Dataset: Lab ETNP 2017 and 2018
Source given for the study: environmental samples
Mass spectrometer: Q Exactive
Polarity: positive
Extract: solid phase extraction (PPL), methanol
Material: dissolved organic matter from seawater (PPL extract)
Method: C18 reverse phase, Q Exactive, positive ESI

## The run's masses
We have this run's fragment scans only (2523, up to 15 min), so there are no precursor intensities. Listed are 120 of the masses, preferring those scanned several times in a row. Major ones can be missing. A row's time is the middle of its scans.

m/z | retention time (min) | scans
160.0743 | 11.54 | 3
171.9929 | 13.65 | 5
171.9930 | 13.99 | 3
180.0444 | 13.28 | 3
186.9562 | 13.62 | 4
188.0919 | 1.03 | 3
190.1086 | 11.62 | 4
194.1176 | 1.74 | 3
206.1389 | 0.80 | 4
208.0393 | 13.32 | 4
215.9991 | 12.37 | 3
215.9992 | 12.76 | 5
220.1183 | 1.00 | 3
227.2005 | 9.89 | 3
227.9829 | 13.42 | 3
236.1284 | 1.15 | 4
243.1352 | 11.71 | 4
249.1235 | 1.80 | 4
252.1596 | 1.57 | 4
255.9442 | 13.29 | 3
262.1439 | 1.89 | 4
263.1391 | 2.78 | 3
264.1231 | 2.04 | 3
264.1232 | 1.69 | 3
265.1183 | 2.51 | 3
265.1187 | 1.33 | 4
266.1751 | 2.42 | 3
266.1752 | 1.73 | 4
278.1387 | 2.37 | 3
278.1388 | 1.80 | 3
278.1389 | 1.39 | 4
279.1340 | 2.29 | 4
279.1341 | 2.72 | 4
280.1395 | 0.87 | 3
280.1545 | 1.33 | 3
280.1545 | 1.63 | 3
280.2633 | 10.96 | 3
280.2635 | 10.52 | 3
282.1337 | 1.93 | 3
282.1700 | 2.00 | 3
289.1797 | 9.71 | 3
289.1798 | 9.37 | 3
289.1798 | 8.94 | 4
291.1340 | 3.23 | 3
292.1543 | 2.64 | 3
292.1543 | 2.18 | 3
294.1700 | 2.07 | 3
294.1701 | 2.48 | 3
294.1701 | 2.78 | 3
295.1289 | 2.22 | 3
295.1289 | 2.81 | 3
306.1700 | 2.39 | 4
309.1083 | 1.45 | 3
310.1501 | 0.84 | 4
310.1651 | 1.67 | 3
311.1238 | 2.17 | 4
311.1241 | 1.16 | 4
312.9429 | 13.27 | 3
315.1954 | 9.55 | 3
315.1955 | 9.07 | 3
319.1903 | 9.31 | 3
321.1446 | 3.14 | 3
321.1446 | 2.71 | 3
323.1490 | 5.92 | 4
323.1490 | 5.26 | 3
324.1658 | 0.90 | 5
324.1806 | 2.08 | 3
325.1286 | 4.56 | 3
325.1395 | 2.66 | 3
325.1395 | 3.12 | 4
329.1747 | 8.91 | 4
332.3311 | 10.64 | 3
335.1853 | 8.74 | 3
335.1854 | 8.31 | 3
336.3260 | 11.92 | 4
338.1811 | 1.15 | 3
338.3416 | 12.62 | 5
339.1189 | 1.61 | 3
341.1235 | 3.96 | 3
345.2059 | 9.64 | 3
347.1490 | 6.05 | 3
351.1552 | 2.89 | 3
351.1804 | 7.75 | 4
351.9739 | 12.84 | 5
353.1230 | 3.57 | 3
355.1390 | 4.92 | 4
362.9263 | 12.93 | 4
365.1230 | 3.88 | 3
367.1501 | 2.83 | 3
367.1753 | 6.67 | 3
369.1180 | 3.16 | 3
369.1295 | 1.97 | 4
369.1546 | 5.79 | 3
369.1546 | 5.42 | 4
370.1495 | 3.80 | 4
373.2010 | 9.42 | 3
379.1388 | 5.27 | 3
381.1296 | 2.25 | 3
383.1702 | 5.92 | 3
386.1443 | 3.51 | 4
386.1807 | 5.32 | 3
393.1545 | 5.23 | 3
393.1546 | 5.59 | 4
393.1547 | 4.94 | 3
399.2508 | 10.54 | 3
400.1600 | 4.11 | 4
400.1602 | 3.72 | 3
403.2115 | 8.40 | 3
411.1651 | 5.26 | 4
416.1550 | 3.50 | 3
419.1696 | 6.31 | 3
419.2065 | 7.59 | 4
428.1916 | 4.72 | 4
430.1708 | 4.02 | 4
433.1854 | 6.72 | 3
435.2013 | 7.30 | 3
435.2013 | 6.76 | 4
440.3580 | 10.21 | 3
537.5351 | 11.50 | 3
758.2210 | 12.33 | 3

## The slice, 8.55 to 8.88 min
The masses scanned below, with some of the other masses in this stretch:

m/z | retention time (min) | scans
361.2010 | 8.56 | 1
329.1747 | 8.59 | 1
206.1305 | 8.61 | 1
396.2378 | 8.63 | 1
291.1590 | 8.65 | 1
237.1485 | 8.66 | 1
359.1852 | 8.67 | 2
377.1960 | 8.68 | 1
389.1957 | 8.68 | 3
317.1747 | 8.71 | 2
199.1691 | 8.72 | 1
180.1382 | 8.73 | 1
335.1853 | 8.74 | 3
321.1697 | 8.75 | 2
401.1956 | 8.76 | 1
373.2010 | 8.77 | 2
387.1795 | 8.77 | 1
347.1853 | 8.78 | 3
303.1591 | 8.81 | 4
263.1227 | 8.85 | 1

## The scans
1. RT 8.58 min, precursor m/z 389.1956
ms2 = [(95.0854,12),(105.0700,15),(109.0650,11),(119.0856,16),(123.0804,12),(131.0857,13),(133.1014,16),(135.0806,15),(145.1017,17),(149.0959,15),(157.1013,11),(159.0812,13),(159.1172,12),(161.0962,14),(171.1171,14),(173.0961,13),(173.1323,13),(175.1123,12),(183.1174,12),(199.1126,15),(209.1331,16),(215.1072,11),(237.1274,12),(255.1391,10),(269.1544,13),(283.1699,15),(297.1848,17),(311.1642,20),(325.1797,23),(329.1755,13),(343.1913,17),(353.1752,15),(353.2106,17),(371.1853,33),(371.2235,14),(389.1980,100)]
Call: Ion formula C22H29O6+; adduct and structure open.
Fragment ions:
  95.0854 C7H11+
  105.0700 C8H9+
  109.0650 C7H9O+
  119.0856 C9H11+
  123.0804 C8H11O+
  131.0857 C10H11+
  133.1014 C10H13+
  135.0806 C9H11O+
  145.1017 C11H13+
  149.0959 C10H13O+
  157.1013 C12H13+
  159.0812 C11H11O+
  159.1172 C12H15+
  161.0962 C11H13O+
  171.1171 C13H15+
  173.0961 C12H13O+
  173.1323 C13H17+
  175.1123 C12H15O+
  183.1174 C14H15+
  199.1126 C14H15O+
  209.1331 C16H17+
  215.1072 C14H15O2+
  237.1274 C17H17O+
  269.1544 C18H21O2+
  283.1699 C19H23O2+
  297.1848 C20H25O2+ (C2H4O4 lost)
  311.1642 C20H23O3+ (C2H6O3 lost)
  325.1797 C21H25O3+ (CH2O2 + H2O lost)
  329.1755 C20H25O4+ (C2H4O2 lost)
  343.1913 C21H27O4+ (CH2O2 lost)
  353.1752 C22H25O4+ (2 H2O lost)
  371.1853 C22H27O5+ (H2O lost)
  389.1980 C22H29O6+ (precursor)

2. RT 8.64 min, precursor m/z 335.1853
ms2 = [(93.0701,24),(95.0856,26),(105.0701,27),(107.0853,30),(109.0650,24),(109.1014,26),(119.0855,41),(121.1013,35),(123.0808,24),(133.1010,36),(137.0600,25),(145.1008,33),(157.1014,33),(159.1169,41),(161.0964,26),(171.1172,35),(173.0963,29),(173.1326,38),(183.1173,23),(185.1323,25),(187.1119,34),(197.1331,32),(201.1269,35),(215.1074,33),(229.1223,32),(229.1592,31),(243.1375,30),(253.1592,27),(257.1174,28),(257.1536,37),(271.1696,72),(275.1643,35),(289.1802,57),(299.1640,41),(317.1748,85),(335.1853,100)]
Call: Ion formula C19H27O5+; adduct and structure open.
Fragment ions:
  93.0701 C7H9+
  95.0856 C7H11+
  105.0701 C8H9+
  107.0853 C8H11+
  109.0650 C7H9O+
  109.1014 C8H13+
  119.0855 C9H11+
  121.1013 C9H13+
  123.0808 C8H11O+
  133.1010 C10H13+
  137.0600 C8H9O2+
  145.1008 C11H13+
  157.1014 C12H13+
  159.1169 C12H15+
  161.0964 C11H13O+
  171.1172 C13H15+
  173.0963 C12H13O+
  173.1326 C13H17+
  183.1173 C14H15+
  185.1323 C14H17+
  187.1119 C13H15O+
  197.1331 C15H17+
  201.1269 C14H17O+
  215.1074 C14H15O2+
  229.1223 C15H17O2+
  229.1592 C16H21O+
  243.1375 C16H19O2+ (C3H8O3 lost)
  253.1592 C18H21O+
  257.1174 C16H17O3+
  257.1536 C17H21O2+ (C2H6O3 lost)
  271.1696 C18H23O2+ (CH2O2 + H2O lost)
  275.1643 C17H23O3+ (C2H4O2 lost)
  289.1802 C18H25O3+ (CH2O2 lost)
  299.1640 C19H23O3+ (2 H2O lost)
  317.1748 C19H25O4+ (H2O lost)
  335.1853 C19H27O5+ (precursor)

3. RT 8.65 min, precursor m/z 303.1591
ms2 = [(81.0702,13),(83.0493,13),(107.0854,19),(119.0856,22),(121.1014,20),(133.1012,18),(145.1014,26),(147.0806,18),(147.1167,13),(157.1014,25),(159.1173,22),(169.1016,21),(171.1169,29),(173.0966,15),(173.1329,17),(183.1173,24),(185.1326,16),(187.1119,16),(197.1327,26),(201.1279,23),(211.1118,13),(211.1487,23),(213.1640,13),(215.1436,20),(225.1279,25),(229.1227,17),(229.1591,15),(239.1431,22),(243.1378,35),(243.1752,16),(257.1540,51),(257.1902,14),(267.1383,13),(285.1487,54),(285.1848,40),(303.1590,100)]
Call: Ion formula C18H23O4+; adduct and structure open.
Fragment ions:
  81.0702 C6H9+
  83.0493 C5H7O+
  107.0854 C8H11+
  119.0856 C9H11+
  121.1014 C9H13+
  133.1012 C10H13+
  145.1014 C11H13+
  147.0806 C10H11O+
  147.1167 C11H15+
  157.1014 C12H13+
  159.1173 C12H15+
  169.1016 C13H13+
  171.1169 C13H15+
  173.0966 C12H13O+
  173.1329 C13H17+
  183.1173 C14H15+
  185.1326 C14H17+
  187.1119 C13H15O+
  197.1327 C15H17+
  201.1279 C14H17O+
  211.1118 C15H15O+ (C3H8O3 lost)
  211.1487 C16H19+ (C2H4O4 lost)
  213.1640 C16H21+ (C2H2O4 lost)
  215.1436 C15H19O+ (C3H4O3 lost)
  225.1279 C16H17O+ (C2H6O3 lost)
  229.1227 C15H17O2+ (C3H6O2 lost)
  229.1591 C16H21O+ (C2H2O3 lost)
  239.1431 C17H19O+ (CH2O2 + H2O lost)
  243.1378 C16H19O2+ (C2H4O2 lost)
  257.1540 C17H21O2+ (CH2O2 lost)
  267.1383 C18H19O2+ (2 H2O lost)
  285.1487 C18H21O3+ (H2O lost)
  303.1590 C18H23O4+ (precursor)

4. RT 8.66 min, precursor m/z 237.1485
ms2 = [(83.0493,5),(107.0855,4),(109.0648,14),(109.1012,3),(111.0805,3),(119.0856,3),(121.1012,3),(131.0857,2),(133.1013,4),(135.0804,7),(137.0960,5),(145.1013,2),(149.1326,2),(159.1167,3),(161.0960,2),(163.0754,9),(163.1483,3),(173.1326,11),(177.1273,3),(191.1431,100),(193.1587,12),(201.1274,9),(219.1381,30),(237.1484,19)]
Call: Likely formula C14H20O3 ([M+H]+, ion C14H21O3+).
Fragment ions:
  83.0493 C5H7O+
  109.0648 C7H9O+
  135.0804 C9H11O+
  137.0960 C9H13O+
  163.0754 C10H11O2+ (C4H10O lost)
  173.1326 C13H17+ (CH2O2 + H2O lost)
  191.1431 C13H19O+ (CH2O2 lost)
  193.1587 C13H21O+ (CO2 lost)
  201.1274 C14H17O+ (2 H2O lost)
  219.1381 C14H19O2+ (H2O lost)
  237.1484 C14H21O3+ (precursor)

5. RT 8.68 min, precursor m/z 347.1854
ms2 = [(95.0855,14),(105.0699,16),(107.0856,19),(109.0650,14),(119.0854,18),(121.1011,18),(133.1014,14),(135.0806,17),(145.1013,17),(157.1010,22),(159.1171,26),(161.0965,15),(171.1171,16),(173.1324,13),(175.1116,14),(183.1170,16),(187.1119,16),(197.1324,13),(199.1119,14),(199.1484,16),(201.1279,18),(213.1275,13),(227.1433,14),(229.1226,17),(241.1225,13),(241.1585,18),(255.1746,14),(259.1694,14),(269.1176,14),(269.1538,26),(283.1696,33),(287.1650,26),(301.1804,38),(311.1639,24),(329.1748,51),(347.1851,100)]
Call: Ion formula C20H27O5+; adduct and structure open.
Fragment ions:
  95.0855 C7H11+
  105.0699 C8H9+
  107.0856 C8H11+
  109.0650 C7H9O+
  119.0854 C9H11+
  121.1011 C9H13+
  133.1014 C10H13+
  135.0806 C9H11O+
  145.1013 C11H13+
  157.1010 C12H13+
  159.1171 C12H15+
  161.0965 C11H13O+
  171.1171 C13H15+
  173.1324 C13H17+
  175.1116 C12H15O+
  183.1170 C14H15+
  187.1119 C13H15O+
  197.1324 C15H17+
  199.1119 C14H15O+
  199.1484 C15H19+
  201.1279 C14H17O+
  213.1275 C15H17O+
  227.1433 C16H19O+
  229.1226 C15H17O2+
  241.1225 C16H17O2+
  241.1585 C17H21O+
  255.1746 C18H23O+ (C2H4O4 lost)
  259.1694 C17H23O2+ (C3H4O3 lost)
  269.1176 C17H17O3+
  269.1538 C18H21O2+ (C2H6O3 lost)
  283.1696 C19H23O2+ (CH2O2 + H2O lost)
  287.1650 C18H23O3+ (C2H4O2 lost)
  301.1804 C19H25O3+ (CH2O2 lost)
  311.1639 C20H23O3+ (2 H2O lost)
  329.1748 C20H25O4+ (H2O lost)
  347.1851 C20H27O5+ (precursor)

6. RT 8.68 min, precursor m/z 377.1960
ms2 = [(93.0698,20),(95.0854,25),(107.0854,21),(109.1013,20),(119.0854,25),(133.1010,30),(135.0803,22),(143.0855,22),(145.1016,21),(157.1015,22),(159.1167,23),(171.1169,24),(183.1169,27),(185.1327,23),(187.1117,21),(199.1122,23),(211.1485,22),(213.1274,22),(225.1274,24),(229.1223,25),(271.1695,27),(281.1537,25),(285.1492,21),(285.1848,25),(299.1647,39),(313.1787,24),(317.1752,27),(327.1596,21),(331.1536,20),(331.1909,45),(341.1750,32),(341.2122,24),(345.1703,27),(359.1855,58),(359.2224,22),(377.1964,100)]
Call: Ion formula C21H29O6+; adduct and structure open.
Fragment ions:
  93.0698 C7H9+
  95.0854 C7H11+
  107.0854 C8H11+
  109.1013 C8H13+
  119.0854 C9H11+
  133.1010 C10H13+
  135.0803 C9H11O+
  143.0855 C11H11+
  145.1016 C11H13+
  157.1015 C12H13+
  159.1167 C12H15+
  171.1169 C13H15+
  183.1169 C14H15+
  185.1327 C14H17+
  187.1117 C13H15O+
  199.1122 C14H15O+
  211.1485 C16H19+
  213.1274 C15H17O+
  225.1274 C16H17O+
  229.1223 C15H17O2+
  271.1695 C18H23O2+
  281.1537 C19H21O2+
  285.1492 C18H21O3+ (C3H8O3 lost)
  285.1848 C19H25O2+ (C2H4O4 lost)
  299.1647 C19H23O3+ (C2H6O3 lost)
  317.1752 C19H25O4+ (C2H4O2 lost)
  327.1596 C20H23O4+
  331.1536 C19H23O5+ (C2H6O lost)
  331.1909 C20H27O4+ (CH2O2 lost)
  341.1750 C21H25O4+ (2 H2O lost)
  345.1703 C20H25O5+ (CH4O lost)
  359.1855 C21H27O5+ (H2O lost)
  377.1964 C21H29O6+ (precursor)

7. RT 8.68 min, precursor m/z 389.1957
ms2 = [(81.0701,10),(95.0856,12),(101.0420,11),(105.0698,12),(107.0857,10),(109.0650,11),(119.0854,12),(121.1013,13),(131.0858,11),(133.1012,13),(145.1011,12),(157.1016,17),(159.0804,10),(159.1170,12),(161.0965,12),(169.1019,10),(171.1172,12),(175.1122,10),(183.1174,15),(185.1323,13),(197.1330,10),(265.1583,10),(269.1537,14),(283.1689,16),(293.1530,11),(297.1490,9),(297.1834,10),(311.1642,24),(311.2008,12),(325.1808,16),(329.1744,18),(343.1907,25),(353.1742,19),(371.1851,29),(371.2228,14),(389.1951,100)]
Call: Ion formula C22H29O6+; adduct and structure open.
Fragment ions:
  81.0701 C6H9+
  95.0856 C7H11+
  105.0698 C8H9+
  107.0857 C8H11+
  109.0650 C7H9O+
  119.0854 C9H11+
  121.1013 C9H13+
  131.0858 C10H11+
  133.1012 C10H13+
  145.1011 C11H13+
  157.1016 C12H13+
  159.0804 C11H11O+
  159.1170 C12H15+
  161.0965 C11H13O+
  169.1019 C13H13+
  171.1172 C13H15+
  175.1122 C12H15O+
  183.1174 C14H15+
  185.1323 C14H17+
  197.1330 C15H17+
  265.1583 C19H21O+
  269.1537 C18H21O2+
  283.1689 C19H23O2+
  293.1530 C20H21O2+
  297.1490 C19H21O3+ (C3H8O3 lost)
  311.1642 C20H23O3+ (C2H6O3 lost)
  311.2008 C21H27O2+ (CH2O4 lost)
  325.1808 C21H25O3+ (CH2O2 + H2O lost)
  329.1744 C20H25O4+ (C2H4O2 lost)
  343.1907 C21H27O4+ (CH2O2 lost)
  353.1742 C22H25O4+ (2 H2O lost)
  371.1851 C22H27O5+ (H2O lost)
  389.1951 C22H29O6+ (precursor)

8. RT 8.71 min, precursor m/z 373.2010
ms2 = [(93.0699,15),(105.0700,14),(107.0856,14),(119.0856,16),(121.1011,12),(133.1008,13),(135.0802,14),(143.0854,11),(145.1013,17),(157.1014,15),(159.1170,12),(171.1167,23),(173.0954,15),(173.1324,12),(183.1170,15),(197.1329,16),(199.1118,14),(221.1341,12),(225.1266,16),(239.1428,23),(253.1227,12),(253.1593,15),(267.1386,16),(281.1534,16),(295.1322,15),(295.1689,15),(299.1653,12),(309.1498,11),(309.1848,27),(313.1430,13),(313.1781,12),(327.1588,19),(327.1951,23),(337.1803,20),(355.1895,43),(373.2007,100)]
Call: Ion formula C22H29O5+; adduct and structure open.
Fragment ions:
  93.0699 C7H9+
  105.0700 C8H9+
  107.0856 C8H11+
  119.0856 C9H11+
  121.1011 C9H13+
  133.1008 C10H13+
  135.0802 C9H11O+
  143.0854 C11H11+
  145.1013 C11H13+
  157.1014 C12H13+
  159.1170 C12H15+
  171.1167 C13H15+
  173.0954 C12H13O+
  173.1324 C13H17+
  183.1170 C14H15+
  197.1329 C15H17+
  199.1118 C14H15O+
  225.1266 C16H17O+
  239.1428 C17H19O+
  253.1227 C17H17O2+
  253.1593 C18H21O+
  267.1386 C18H19O2+
  281.1534 C19H21O2+ (C3H8O3 lost)
  295.1322 C19H19O3+
  295.1689 C20H23O2+ (C2H6O3 lost)
  309.1848 C21H25O2+ (CH2O2 + H2O lost)
  313.1430 C19H21O4+ (C3H8O lost)
  327.1588 C20H23O4+ (C2H6O lost)
  327.1951 C21H27O3+ (CH2O2 lost)
  337.1803 C22H25O3+ (2 H2O lost)
  355.1895 C22H27O4+ (H2O lost)
  373.2007 C22H29O5+ (precursor)

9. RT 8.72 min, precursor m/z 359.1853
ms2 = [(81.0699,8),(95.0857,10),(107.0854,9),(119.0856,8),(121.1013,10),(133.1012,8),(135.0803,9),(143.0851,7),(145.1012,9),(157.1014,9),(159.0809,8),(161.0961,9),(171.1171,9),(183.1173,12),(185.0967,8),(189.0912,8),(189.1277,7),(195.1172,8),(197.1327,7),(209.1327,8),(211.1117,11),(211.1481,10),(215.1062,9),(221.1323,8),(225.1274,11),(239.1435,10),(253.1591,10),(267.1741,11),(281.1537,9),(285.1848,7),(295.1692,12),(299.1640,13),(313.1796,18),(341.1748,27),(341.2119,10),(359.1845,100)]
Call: Ion formula C21H27O5+; adduct and structure open.
Fragment ions:
  81.0699 C6H9+
  95.0857 C7H11+
  107.0854 C8H11+
  119.0856 C9H11+
  121.1013 C9H13+
  133.1012 C10H13+
  135.0803 C9H11O+
  143.0851 C11H11+
  145.1012 C11H13+
  157.1014 C12H13+
  159.0809 C11H11O+
  161.0961 C11H13O+
  171.1171 C13H15+
  183.1173 C14H15+
  185.0967 C13H13O+
  189.0912 C12H13O2+
  189.1277 C13H17O+
  195.1172 C15H15+
  197.1327 C15H17+
  209.1327 C16H17+
  211.1117 C15H15O+
  211.1481 C16H19+
  215.1062 C14H15O2+
  221.1323 C17H17+
  225.1274 C16H17O+
  239.1435 C17H19O+
  253.1591 C18H21O+
  267.1741 C19H23O+ (C2H4O4 lost)
  281.1537 C19H21O2+ (C2H6O3 lost)
  285.1848 C19H25O2+ (C2H2O3 lost)
  295.1692 C20H23O2+ (CH2O2 + H2O lost)
  299.1640 C19H23O3+ (C2H4O2 lost)
  313.1796 C20H25O3+ (CH2O2 lost)
  341.1748 C21H25O4+ (H2O lost)
  359.1845 C21H27O5+ (precursor)

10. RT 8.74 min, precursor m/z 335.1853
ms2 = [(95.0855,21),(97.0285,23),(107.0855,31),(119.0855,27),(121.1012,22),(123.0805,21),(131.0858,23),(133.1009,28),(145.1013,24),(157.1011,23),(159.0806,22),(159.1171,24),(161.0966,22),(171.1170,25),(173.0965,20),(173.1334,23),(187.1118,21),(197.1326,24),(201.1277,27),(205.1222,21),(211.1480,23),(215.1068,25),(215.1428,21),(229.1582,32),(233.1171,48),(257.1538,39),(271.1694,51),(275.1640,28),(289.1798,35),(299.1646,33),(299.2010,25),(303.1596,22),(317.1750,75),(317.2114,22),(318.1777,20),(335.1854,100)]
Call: Ion formula C19H27O5+; adduct and structure open.
Fragment ions:
  95.0855 C7H11+
  97.0285 C5H5O2+
  107.0855 C8H11+
  119.0855 C9H11+
  121.1012 C9H13+
  123.0805 C8H11O+
  131.0858 C10H11+
  133.1009 C10H13+
  145.1013 C11H13+
  157.1011 C12H13+
  159.0806 C11H11O+
  159.1171 C12H15+
  161.0966 C11H13O+
  171.1170 C13H15+
  173.0965 C12H13O+
  173.1334 C13H17+
  187.1118 C13H15O+
  197.1326 C15H17+
  201.1277 C14H17O+
  205.1222 C13H17O2+
  211.1480 C16H19+
  215.1068 C14H15O2+
  215.1428 C15H19O+
  229.1582 C16H21O+
  233.1171 C14H17O3+
  257.1538 C17H21O2+ (C2H6O3 lost)
  271.1694 C18H23O2+ (CH2O2 + H2O lost)
  275.1640 C17H23O3+ (C2H4O2 lost)
  289.1798 C18H25O3+ (CH2O2 lost)
  299.1646 C19H23O3+ (2 H2O lost)
  303.1596 C18H23O4+ (CH4O lost)
  317.1750 C19H25O4+ (H2O lost)
  335.1854 C19H27O5+ (precursor)

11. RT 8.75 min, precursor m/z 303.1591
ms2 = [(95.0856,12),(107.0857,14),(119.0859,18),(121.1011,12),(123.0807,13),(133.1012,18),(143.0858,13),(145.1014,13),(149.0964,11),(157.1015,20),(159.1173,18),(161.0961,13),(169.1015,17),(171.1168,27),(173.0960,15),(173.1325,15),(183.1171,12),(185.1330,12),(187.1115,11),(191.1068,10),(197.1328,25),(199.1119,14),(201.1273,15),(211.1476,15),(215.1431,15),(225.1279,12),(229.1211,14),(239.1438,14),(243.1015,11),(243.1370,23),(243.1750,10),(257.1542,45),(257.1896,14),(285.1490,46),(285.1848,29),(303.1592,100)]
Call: Ion formula C18H23O4+; adduct and structure open.
Fragment ions:
  95.0856 C7H11+
  107.0857 C8H11+
  119.0859 C9H11+
  121.1011 C9H13+
  123.0807 C8H11O+
  133.1012 C10H13+
  143.0858 C11H11+
  145.1014 C11H13+
  149.0964 C10H13O+
  157.1015 C12H13+
  159.1173 C12H15+
  161.0961 C11H13O+
  169.1015 C13H13+
  171.1168 C13H15+
  173.0960 C12H13O+
  173.1325 C13H17+
  183.1171 C14H15+
  185.1330 C14H17+
  187.1115 C13H15O+
  191.1068 C12H15O2+
  197.1328 C15H17+
  199.1119 C14H15O+
  201.1273 C14H17O+
  211.1476 C16H19+ (C2H4O4 lost)
  215.1431 C15H19O+ (C3H4O3 lost)
  225.1279 C16H17O+ (C2H6O3 lost)
  239.1438 C17H19O+ (CH2O2 + H2O lost)
  243.1015 C15H15O3+ (C3H8O lost)
  257.1542 C17H21O2+ (CH2O2 lost)
  285.1490 C18H21O3+ (H2O lost)
  303.1592 C18H23O4+ (precursor)

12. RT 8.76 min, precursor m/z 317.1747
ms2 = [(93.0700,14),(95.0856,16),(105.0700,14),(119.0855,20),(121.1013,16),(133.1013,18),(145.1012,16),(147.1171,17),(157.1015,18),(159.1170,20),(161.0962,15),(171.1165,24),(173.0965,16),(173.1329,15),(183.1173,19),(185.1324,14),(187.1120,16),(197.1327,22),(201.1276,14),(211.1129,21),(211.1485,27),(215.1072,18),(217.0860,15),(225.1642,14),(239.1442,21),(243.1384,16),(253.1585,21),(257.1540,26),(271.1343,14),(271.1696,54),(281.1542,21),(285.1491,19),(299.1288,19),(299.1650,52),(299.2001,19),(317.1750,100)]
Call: Ion formula C19H25O4+; adduct and structure open.
Fragment ions:
  93.0700 C7H9+
  95.0856 C7H11+
  105.0700 C8H9+
  119.0855 C9H11+
  121.1013 C9H13+
  133.1013 C10H13+
  145.1012 C11H13+
  147.1171 C11H15+
  157.1015 C12H13+
  159.1170 C12H15+
  161.0962 C11H13O+
  171.1165 C13H15+
  173.0965 C12H13O+
  173.1329 C13H17+
  183.1173 C14H15+
  185.1324 C14H17+
  187.1120 C13H15O+
  197.1327 C15H17+
  201.1276 C14H17O+
  211.1485 C16H19+
  215.1072 C14H15O2+
  217.0860 C13H13O3+
  225.1642 C17H21+ (C2H4O4 lost)
  243.1384 C16H19O2+ (C3H6O2 lost)
  253.1585 C18H21O+ (CH2O2 + H2O lost)
  257.1540 C17H21O2+ (C2H4O2 lost)
  271.1696 C18H23O2+ (CH2O2 lost)
  281.1542 C19H21O2+ (2 H2O lost)
  285.1491 C18H21O3+ (CH4O lost)
  299.1650 C19H23O3+ (H2O lost)
  317.1750 C19H25O4+ (precursor)

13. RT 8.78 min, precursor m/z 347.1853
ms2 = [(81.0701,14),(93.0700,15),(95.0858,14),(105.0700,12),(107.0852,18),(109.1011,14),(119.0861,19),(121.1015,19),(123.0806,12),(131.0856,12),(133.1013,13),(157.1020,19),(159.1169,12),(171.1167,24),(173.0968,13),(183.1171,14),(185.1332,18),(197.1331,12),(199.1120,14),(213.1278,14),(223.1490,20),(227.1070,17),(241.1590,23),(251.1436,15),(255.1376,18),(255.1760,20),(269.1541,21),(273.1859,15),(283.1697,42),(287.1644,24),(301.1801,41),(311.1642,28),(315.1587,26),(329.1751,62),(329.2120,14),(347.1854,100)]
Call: Ion formula C20H27O5+; adduct and structure open.
Fragment ions:
  81.0701 C6H9+
  93.0700 C7H9+
  95.0858 C7H11+
  105.0700 C8H9+
  107.0852 C8H11+
  109.1011 C8H13+
  119.0861 C9H11+
  121.1015 C9H13+
  123.0806 C8H11O+
  131.0856 C10H11+
  133.1013 C10H13+
  157.1020 C12H13+
  159.1169 C12H15+
  171.1167 C13H15+
  173.0968 C12H13O+
  183.1171 C14H15+
  185.1332 C14H17+
  197.1331 C15H17+
  199.1120 C14H15O+
  213.1278 C15H17O+
  223.1490 C17H19+
  227.1070 C15H15O2+
  241.1590 C17H21O+
  251.1436 C18H19O+
  255.1376 C17H19O2+ (C3H8O3 lost)
  269.1541 C18H21O2+ (C2H6O3 lost)
  273.1859 C18H25O2+ (C2H2O3 lost)
  283.1697 C19H23O2+ (CH2O2 + H2O lost)
  287.1644 C18H23O3+ (C2H4O2 lost)
  301.1801 C19H25O3+ (CH2O2 lost)
  311.1642 C20H23O3+ (2 H2O lost)
  315.1587 C19H23O4+ (CH4O lost)
  329.1751 C20H25O4+ (H2O lost)
  347.1854 C20H27O5+ (precursor)

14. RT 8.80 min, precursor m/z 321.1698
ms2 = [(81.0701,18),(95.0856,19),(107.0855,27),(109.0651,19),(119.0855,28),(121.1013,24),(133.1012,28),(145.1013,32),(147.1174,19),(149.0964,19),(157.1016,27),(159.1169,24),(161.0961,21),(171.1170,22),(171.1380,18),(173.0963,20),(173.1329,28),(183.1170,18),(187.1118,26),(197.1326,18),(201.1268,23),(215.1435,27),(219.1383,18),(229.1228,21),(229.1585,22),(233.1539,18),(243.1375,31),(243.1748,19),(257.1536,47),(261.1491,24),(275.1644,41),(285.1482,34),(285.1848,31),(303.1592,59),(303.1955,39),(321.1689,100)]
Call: Likely formula C18H24O5 ([M+H]+, ion C18H25O5+).
Fragment ions:
  81.0701 C6H9+
  95.0856 C7H11+
  107.0855 C8H11+
  109.0651 C7H9O+
  119.0855 C9H11+
  121.1013 C9H13+
  133.1012 C10H13+
  145.1013 C11H13+
  147.1174 C11H15+
  149.0964 C10H13O+
  157.1016 C12H13+
  159.1169 C12H15+
  161.0961 C11H13O+
  171.1170 C13H15+
  171.1380 C10H19O2+
  173.0963 C12H13O+
  173.1329 C13H17+
  183.1170 C14H15+
  187.1118 C13H15O+
  197.1326 C15H17+
  201.1268 C14H17O+
  215.1435 C15H19O+
  219.1383 C14H19O2+
  229.1228 C15H17O2+ (C3H8O3 lost)
  229.1585 C16H21O+ (C2H4O4 lost)
  233.1539 C15H21O2+ (C3H4O3 lost)
  243.1375 C16H19O2+ (C2H6O3 lost)
  243.1748 C17H23O+ (CH2O4 lost)
  257.1536 C17H21O2+ (CH2O2 + H2O lost)
  261.1491 C16H21O3+ (C2H4O2 lost)
  275.1644 C17H23O3+ (CH2O2 lost)
  285.1482 C18H21O3+ (2 H2O lost)
  303.1592 C18H23O4+ (H2O lost)
  321.1689 C18H25O5+ (precursor)

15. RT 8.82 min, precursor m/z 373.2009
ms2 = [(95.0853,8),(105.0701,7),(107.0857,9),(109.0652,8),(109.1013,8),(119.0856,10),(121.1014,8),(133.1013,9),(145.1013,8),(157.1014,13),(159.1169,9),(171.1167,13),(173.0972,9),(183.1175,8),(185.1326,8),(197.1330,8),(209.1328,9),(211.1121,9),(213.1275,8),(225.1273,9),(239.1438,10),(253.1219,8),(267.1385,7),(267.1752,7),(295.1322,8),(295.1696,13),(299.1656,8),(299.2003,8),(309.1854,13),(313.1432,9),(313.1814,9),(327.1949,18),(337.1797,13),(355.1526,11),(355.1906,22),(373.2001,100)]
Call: Ion formula C22H29O5+; adduct and structure open.
Fragment ions:
  95.0853 C7H11+
  105.0701 C8H9+
  107.0857 C8H11+
  109.0652 C7H9O+
  109.1013 C8H13+
  119.0856 C9H11+
  121.1014 C9H13+
  133.1013 C10H13+
  145.1013 C11H13+
  157.1014 C12H13+
  159.1169 C12H15+
  171.1167 C13H15+
  183.1175 C14H15+
  185.1326 C14H17+
  197.1330 C15H17+
  209.1328 C16H17+
  211.1121 C15H15O+
  213.1275 C15H17O+
  225.1273 C16H17O+
  239.1438 C17H19O+
  253.1219 C17H17O2+
  267.1385 C18H19O2+
  267.1752 C19H23O+
  295.1322 C19H19O3+
  295.1696 C20H23O2+ (C2H6O3 lost)
  299.2003 C20H27O2+ (C2H2O3 lost)
  309.1854 C21H25O2+ (CH2O2 + H2O lost)
  313.1432 C19H21O4+ (C3H8O lost)
  327.1949 C21H27O3+ (CH2O2 lost)
  337.1797 C22H25O3+ (2 H2O lost)
  355.1906 C22H27O4+ (H2O lost)
  373.2001 C22H29O5+ (precursor)

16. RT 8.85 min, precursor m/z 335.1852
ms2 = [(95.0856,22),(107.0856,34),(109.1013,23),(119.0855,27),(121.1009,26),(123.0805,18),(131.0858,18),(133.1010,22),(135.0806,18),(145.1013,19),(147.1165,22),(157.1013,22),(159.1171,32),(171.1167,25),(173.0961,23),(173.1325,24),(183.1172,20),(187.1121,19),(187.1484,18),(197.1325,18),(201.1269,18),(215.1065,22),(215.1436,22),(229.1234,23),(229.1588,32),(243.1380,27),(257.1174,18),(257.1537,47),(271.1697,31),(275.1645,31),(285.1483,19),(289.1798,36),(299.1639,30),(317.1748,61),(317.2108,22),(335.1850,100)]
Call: Ion formula C19H27O5+; adduct and structure open.
Fragment ions:
  95.0856 C7H11+
  107.0856 C8H11+
  109.1013 C8H13+
  119.0855 C9H11+
  121.1009 C9H13+
  123.0805 C8H11O+
  131.0858 C10H11+
  133.1010 C10H13+
  135.0806 C9H11O+
  145.1013 C11H13+
  147.1165 C11H15+
  157.1013 C12H13+
  159.1171 C12H15+
  171.1167 C13H15+
  173.0961 C12H13O+
  173.1325 C13H17+
  183.1172 C14H15+
  187.1121 C13H15O+
  187.1484 C14H19+
  197.1325 C15H17+
  201.1269 C14H17O+
  215.1065 C14H15O2+
  215.1436 C15H19O+
  229.1588 C16H21O+
  243.1380 C16H19O2+ (C3H8O3 lost)
  257.1174 C16H17O3+
  257.1537 C17H21O2+ (C2H6O3 lost)
  271.1697 C18H23O2+ (CH2O2 + H2O lost)
  275.1645 C17H23O3+ (C2H4O2 lost)
  285.1483 C18H21O3+
  289.1798 C18H25O3+ (CH2O2 lost)
  299.1639 C19H23O3+ (2 H2O lost)
  317.1748 C19H25O4+ (H2O lost)
  335.1850 C19H27O5+ (precursor)

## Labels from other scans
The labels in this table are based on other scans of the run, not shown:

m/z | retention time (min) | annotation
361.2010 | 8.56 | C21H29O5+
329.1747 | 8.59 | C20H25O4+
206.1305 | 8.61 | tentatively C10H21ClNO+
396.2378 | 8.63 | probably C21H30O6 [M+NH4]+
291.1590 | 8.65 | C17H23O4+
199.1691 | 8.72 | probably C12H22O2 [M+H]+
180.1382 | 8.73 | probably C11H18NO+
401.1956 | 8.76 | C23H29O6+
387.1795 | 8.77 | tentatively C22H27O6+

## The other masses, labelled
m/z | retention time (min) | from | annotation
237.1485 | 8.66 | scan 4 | probably C14H20O3 [M+H]+
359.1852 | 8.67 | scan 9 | C21H27O5+
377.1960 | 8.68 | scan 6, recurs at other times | C21H29O6+ (perhaps background, or a peak's tail)
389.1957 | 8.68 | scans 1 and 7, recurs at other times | C22H29O6+ (perhaps background, or a peak's tail)
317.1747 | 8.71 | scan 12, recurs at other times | C19H25O4+ (perhaps background, or a peak's tail)
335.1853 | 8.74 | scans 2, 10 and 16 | C19H27O5+
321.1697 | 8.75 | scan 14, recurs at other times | probably C18H24O5 [M+H]+ (perhaps background, or a peak's tail)
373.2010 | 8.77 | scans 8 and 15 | C22H29O5+
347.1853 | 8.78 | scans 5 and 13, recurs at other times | C20H27O5+ (perhaps background, or a peak's tail)
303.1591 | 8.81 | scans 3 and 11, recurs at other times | C18H23O4+ (perhaps background, or a peak's tail)
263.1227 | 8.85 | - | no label